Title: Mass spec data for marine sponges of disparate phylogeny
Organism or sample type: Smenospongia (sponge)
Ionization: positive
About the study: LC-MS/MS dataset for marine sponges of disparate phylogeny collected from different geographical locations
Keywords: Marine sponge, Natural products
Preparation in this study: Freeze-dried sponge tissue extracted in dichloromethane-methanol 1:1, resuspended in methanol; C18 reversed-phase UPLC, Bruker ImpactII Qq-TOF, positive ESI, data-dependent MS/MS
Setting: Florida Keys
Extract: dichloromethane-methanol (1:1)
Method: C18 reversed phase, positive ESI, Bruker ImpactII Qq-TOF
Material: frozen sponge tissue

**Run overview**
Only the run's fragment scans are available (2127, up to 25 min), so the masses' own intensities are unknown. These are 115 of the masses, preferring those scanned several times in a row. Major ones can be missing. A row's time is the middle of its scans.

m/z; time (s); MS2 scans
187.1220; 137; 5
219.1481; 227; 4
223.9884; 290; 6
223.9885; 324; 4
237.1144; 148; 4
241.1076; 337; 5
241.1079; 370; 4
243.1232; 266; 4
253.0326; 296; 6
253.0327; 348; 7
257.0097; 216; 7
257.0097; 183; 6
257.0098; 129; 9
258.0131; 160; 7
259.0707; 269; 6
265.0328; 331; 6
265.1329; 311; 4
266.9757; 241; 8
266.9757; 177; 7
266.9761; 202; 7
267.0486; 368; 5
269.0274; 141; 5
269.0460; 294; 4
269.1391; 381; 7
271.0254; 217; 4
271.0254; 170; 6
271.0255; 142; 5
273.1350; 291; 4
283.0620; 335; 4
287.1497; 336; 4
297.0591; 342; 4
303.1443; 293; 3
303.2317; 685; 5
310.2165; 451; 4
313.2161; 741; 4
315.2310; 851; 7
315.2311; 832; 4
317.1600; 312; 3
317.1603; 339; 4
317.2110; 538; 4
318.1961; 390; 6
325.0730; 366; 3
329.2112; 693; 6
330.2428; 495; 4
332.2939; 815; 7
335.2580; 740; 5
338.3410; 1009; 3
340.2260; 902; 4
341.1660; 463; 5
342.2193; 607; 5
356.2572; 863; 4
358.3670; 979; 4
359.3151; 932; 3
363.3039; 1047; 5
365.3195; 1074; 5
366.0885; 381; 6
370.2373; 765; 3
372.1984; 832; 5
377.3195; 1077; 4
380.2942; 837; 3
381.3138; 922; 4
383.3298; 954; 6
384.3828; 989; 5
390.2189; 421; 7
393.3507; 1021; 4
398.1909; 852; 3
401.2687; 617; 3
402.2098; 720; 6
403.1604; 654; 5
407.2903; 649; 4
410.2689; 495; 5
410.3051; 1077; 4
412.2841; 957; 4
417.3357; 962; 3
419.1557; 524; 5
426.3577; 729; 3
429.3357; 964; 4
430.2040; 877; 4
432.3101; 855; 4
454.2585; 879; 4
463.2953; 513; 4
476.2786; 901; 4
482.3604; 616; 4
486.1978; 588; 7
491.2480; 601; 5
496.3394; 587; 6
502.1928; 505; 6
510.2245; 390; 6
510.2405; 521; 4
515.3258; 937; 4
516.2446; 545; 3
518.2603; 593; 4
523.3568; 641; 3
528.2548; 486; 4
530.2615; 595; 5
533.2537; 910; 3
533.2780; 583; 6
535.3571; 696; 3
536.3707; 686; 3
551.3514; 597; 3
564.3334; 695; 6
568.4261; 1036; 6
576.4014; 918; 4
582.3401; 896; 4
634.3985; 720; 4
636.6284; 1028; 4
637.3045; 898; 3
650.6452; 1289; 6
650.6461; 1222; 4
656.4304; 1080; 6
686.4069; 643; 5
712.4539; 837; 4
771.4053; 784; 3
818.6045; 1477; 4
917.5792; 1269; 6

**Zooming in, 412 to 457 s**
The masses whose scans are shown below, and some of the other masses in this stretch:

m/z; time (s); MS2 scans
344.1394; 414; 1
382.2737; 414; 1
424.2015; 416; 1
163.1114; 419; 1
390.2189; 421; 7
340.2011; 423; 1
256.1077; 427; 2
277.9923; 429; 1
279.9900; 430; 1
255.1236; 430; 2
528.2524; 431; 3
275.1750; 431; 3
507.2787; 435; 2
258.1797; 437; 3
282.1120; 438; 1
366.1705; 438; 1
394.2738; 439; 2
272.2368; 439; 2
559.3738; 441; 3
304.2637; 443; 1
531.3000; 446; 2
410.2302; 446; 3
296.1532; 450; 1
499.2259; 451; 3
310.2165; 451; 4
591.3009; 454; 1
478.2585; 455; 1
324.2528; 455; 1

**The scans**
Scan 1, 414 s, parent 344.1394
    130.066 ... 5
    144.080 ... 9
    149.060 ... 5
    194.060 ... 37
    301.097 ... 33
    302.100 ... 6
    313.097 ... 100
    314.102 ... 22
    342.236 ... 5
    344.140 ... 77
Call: Fragment formulas: 313.097 C20H13N2O2+, 301.097 C19H13N2O2+, 194.060 C13H8NO+, 149.060 C9H9O2+, 144.080 C10H10N+, 130.066 C9H8N+. Best ion formula, uncertain: C21H18N3O2+.
Candidates for C21H17N3O2 [M+H]+, with the chance of each:
- C=c1c(=CC=NC)c(Nc2cccc(C)c2)nc2cc(C(=O)O)c#cc12 0.12
- something else 0.88

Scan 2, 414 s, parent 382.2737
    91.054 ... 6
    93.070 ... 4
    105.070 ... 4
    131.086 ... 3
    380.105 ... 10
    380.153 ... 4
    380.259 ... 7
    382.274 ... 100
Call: Assigned ions: 105.070 C8H9+, 91.054 C7H7+. Best ion formula, uncertain: C25H36NO2+.

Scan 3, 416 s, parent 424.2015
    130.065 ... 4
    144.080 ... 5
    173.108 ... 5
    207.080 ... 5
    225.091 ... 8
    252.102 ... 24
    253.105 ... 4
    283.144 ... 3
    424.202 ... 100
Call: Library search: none. No confident formula. By mass alone: 144.080 C10H10N+, 130.065 C9H8N+. Possible markers: 130.065 (indole methylene).

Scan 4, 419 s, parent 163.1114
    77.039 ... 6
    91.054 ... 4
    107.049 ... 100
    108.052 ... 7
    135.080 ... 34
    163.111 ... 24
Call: Assigned product ions: 135.080 C9H11O+, 107.049 C7H7O+, 77.039 C6H5+. Ion formula C11H15O+; adduct and structure open.

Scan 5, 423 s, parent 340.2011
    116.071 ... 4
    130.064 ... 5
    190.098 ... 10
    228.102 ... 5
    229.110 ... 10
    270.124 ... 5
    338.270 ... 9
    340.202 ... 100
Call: Assigned product ions: 228.102 C14H14NO2+, 190.098 C10H12N3O+. C20H26N3O2+; most likely C20H25N3O2 as [M+H]+. No structure assigned.

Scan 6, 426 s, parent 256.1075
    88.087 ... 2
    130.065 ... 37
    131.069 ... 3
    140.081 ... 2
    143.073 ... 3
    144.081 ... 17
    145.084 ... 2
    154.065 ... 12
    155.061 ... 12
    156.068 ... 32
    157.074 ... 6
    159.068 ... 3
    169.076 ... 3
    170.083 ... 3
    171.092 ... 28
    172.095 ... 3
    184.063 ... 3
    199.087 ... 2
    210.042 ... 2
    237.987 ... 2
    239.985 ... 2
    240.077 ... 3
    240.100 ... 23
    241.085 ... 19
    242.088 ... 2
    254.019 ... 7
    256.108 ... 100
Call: C14H14N3O2+; most likely C14H13N3O2 as [M+H]+. No structure assigned.
Candidates for C14H13N3O2 [M+H]+, with the chance of each:
- CN1C(=O)C(=Cc2c[nH]c3ccccc23)N(C)C1=O 0.32
- 3-(1H-indol-3-yl)-1-methyl-4-(methylamino)pyrrole-2,5-dione, CNC1=C(c2c[nH]c3ccccc23)C(=O)N(C)C1=O 0.06
- CN1C(=O)NC(=Cc2cn(C)c3ccccc23)C1=O 0.04
- something else 0.58

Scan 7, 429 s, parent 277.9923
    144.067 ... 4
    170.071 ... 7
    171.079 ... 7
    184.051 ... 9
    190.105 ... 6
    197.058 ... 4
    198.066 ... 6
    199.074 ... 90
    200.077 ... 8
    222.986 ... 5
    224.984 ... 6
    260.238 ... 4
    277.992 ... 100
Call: C11H9BrN3O+; most likely C11H8BrN3O as [M+H]+. No structure assigned.

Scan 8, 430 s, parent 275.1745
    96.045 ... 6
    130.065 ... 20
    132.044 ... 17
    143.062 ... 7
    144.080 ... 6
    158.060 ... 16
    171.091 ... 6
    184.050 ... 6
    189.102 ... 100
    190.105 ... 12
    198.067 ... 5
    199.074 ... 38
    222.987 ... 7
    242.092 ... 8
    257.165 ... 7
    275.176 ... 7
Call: Assigned ions: 189.102 C11H13N2O+, 158.060 C10H8NO+, 132.044 C8H6NO+, 130.065 C9H8N+. C16H23N2O2+; most likely C16H22N2O2 as [M+H]+. No structure assigned.

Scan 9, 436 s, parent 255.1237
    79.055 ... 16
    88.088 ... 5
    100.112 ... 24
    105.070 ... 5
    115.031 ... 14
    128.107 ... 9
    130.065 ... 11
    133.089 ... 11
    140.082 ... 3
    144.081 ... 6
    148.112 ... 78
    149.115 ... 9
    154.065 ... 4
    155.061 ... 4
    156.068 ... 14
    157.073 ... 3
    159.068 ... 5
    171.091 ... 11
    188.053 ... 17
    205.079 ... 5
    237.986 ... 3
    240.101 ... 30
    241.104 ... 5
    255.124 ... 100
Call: Best ion formula, uncertain: C14H15N4O+. The call may need more than this one scan.

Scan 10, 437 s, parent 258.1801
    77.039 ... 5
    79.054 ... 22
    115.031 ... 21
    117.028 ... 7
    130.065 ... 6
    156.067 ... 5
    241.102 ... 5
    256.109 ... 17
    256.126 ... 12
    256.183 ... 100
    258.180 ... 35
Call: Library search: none. No confident formula. By mass alone: 79.054 C6H7+.

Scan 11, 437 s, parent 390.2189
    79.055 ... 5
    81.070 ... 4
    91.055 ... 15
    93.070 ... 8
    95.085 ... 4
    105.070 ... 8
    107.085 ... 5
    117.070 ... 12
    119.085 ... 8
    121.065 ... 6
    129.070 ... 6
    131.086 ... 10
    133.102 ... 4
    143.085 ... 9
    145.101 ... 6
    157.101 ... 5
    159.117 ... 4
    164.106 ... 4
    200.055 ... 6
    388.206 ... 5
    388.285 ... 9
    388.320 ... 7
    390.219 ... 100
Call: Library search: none. No confident formula. By mass alone: 143.085 C11H11+, 131.086 C10H11+, 119.085 C9H11+, 117.070 C9H9+, 91.055 C7H7+. Possible markers: 91.055 (benzyl or tropylium).

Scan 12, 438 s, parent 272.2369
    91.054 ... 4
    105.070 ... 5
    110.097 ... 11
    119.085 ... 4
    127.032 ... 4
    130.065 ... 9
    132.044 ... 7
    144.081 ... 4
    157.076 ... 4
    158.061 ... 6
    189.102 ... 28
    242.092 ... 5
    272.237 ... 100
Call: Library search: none. No confident formula. By mass alone: 144.081 C10H10N+, 130.065 C9H8N+, 110.097 C7H12N+, 105.070 C8H9+, 91.054 C7H7+. Possible markers: 130.065 (indole methylene).

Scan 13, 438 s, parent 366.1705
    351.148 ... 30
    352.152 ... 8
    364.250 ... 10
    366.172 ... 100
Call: Best ion formula, uncertain: C22H24NO4+.

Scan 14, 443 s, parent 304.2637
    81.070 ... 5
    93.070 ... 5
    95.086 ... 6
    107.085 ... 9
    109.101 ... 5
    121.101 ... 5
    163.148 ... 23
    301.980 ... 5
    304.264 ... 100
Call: Peaks explained: 163.148 C12H19+, 121.101 C9H13+, 109.101 C8H13+, 107.085 C8H11+, 95.086 C7H11+, 93.070 C7H9+. Ion formula C20H34NO+; adduct and structure open.

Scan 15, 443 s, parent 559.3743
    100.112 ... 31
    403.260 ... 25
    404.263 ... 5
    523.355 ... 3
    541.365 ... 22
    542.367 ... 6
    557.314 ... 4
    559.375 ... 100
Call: Peaks explained: 403.260 C23H35N2O4+, 100.112 C6H14N+. Formula C32H50N2O6 ([M+H]+), rings plus double bonds: 9. No structure assigned.

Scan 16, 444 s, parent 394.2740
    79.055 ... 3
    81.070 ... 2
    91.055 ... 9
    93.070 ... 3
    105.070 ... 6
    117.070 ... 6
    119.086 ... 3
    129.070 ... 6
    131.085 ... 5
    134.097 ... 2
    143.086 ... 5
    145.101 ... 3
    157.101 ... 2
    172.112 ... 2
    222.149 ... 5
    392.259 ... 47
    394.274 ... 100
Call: Assigned product ions: 129.070 C10H9+, 91.055 C7H7+. Ion formula C26H36NO2+; adduct and structure open.

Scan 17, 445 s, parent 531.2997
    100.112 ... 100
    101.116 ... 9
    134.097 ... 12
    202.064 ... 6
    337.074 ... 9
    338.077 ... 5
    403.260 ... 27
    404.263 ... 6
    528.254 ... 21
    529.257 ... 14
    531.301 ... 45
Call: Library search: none. Tentative formulas, best first: C36H39N2O2+ 0.10. By mass alone: 134.097 C9H12N+, 100.112 C6H14N+.

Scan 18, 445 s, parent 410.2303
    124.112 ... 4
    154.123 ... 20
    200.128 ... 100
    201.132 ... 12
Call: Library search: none. Tentative formulas, best first: C17H36N3O6S+ 0.13.

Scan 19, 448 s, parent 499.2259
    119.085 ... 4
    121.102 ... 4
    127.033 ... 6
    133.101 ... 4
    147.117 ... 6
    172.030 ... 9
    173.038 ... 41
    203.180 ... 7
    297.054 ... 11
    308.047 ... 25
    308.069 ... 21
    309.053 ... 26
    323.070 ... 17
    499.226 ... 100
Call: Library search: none. Tentative formulas, best first: C27H35N2O5S+ 0.13. By mass alone: 147.117 C11H15+, 133.101 C10H13+, 121.102 C9H13+.

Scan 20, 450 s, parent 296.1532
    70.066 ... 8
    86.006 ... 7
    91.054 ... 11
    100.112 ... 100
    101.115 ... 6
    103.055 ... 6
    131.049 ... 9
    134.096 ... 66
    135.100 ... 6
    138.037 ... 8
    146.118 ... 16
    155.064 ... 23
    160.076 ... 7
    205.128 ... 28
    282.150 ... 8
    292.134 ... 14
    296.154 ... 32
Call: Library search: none. No confident formula. By mass alone: 134.096 C9H12N+, 103.055 C8H7+, 100.112 C6H14N+, 91.054 C7H7+, 70.066 C4H8N+.

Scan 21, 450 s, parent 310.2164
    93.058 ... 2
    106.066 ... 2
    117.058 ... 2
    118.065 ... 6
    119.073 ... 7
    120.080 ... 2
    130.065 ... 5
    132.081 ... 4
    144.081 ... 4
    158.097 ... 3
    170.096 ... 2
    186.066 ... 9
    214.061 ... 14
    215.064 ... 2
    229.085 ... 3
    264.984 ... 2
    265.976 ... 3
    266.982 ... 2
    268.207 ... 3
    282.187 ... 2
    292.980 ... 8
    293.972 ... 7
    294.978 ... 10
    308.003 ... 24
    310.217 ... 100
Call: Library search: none. No confident formula. Losses from the precursor: C2H2O to 268.207. By mass alone: 158.097 C11H12N+, 144.081 C10H10N+, 132.081 C9H10N+, 130.065 C9H8N+, 118.065 C8H8N+. Possible markers: 130.065 (indole methylene).

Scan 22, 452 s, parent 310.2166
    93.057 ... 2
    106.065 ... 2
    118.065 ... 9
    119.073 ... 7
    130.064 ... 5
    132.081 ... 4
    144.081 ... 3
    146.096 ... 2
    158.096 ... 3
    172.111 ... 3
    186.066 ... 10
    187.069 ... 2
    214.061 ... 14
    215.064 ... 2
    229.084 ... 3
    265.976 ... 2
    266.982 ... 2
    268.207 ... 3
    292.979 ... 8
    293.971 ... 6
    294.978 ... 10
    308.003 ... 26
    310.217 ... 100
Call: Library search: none. No confident formula. Losses from the precursor: C2H2O to 268.207. By mass alone: 146.096 C10H12N+, 144.081 C10H10N+, 132.081 C9H10N+, 118.065 C8H8N+, 106.065 C7H8N+.

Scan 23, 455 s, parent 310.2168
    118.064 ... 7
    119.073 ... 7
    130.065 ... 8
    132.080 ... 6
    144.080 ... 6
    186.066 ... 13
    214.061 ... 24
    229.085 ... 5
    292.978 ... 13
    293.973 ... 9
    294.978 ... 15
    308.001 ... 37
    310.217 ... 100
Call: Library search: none. No confident formula. By mass alone: 144.080 C10H10N+, 132.080 C9H10N+, 130.065 C9H8N+. Possible markers: 130.065 (indole methylene).

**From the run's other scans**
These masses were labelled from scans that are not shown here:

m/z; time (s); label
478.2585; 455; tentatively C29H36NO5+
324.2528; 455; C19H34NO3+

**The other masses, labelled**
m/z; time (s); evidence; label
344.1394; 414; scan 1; tentatively C21H18N3O2+
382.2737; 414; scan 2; tentatively C25H36NO2+
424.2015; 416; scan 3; unassigned
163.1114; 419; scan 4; C11H15O+
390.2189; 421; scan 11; unassigned
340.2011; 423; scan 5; probably C20H25N3O2 [M+H]+
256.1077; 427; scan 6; probably C14H13N3O2 [M+H]+
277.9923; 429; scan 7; probably C11H8BrN3O [M+H]+
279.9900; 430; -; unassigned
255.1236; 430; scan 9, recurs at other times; tentatively C14H15N4O+ (perhaps background, or a peak's tail)
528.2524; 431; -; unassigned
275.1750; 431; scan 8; probably C16H22N2O2 [M+H]+
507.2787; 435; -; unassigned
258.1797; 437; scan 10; unassigned
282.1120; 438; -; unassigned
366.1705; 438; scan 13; tentatively C22H24NO4+
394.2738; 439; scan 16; probably C26H36NO2+
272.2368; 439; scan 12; unassigned
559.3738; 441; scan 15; probably C32H50N2O6 [M+H]+
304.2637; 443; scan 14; C20H34NO+
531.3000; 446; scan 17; unassigned
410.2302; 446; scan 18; unassigned
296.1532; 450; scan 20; unassigned
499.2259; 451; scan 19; unassigned
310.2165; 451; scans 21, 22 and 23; unassigned
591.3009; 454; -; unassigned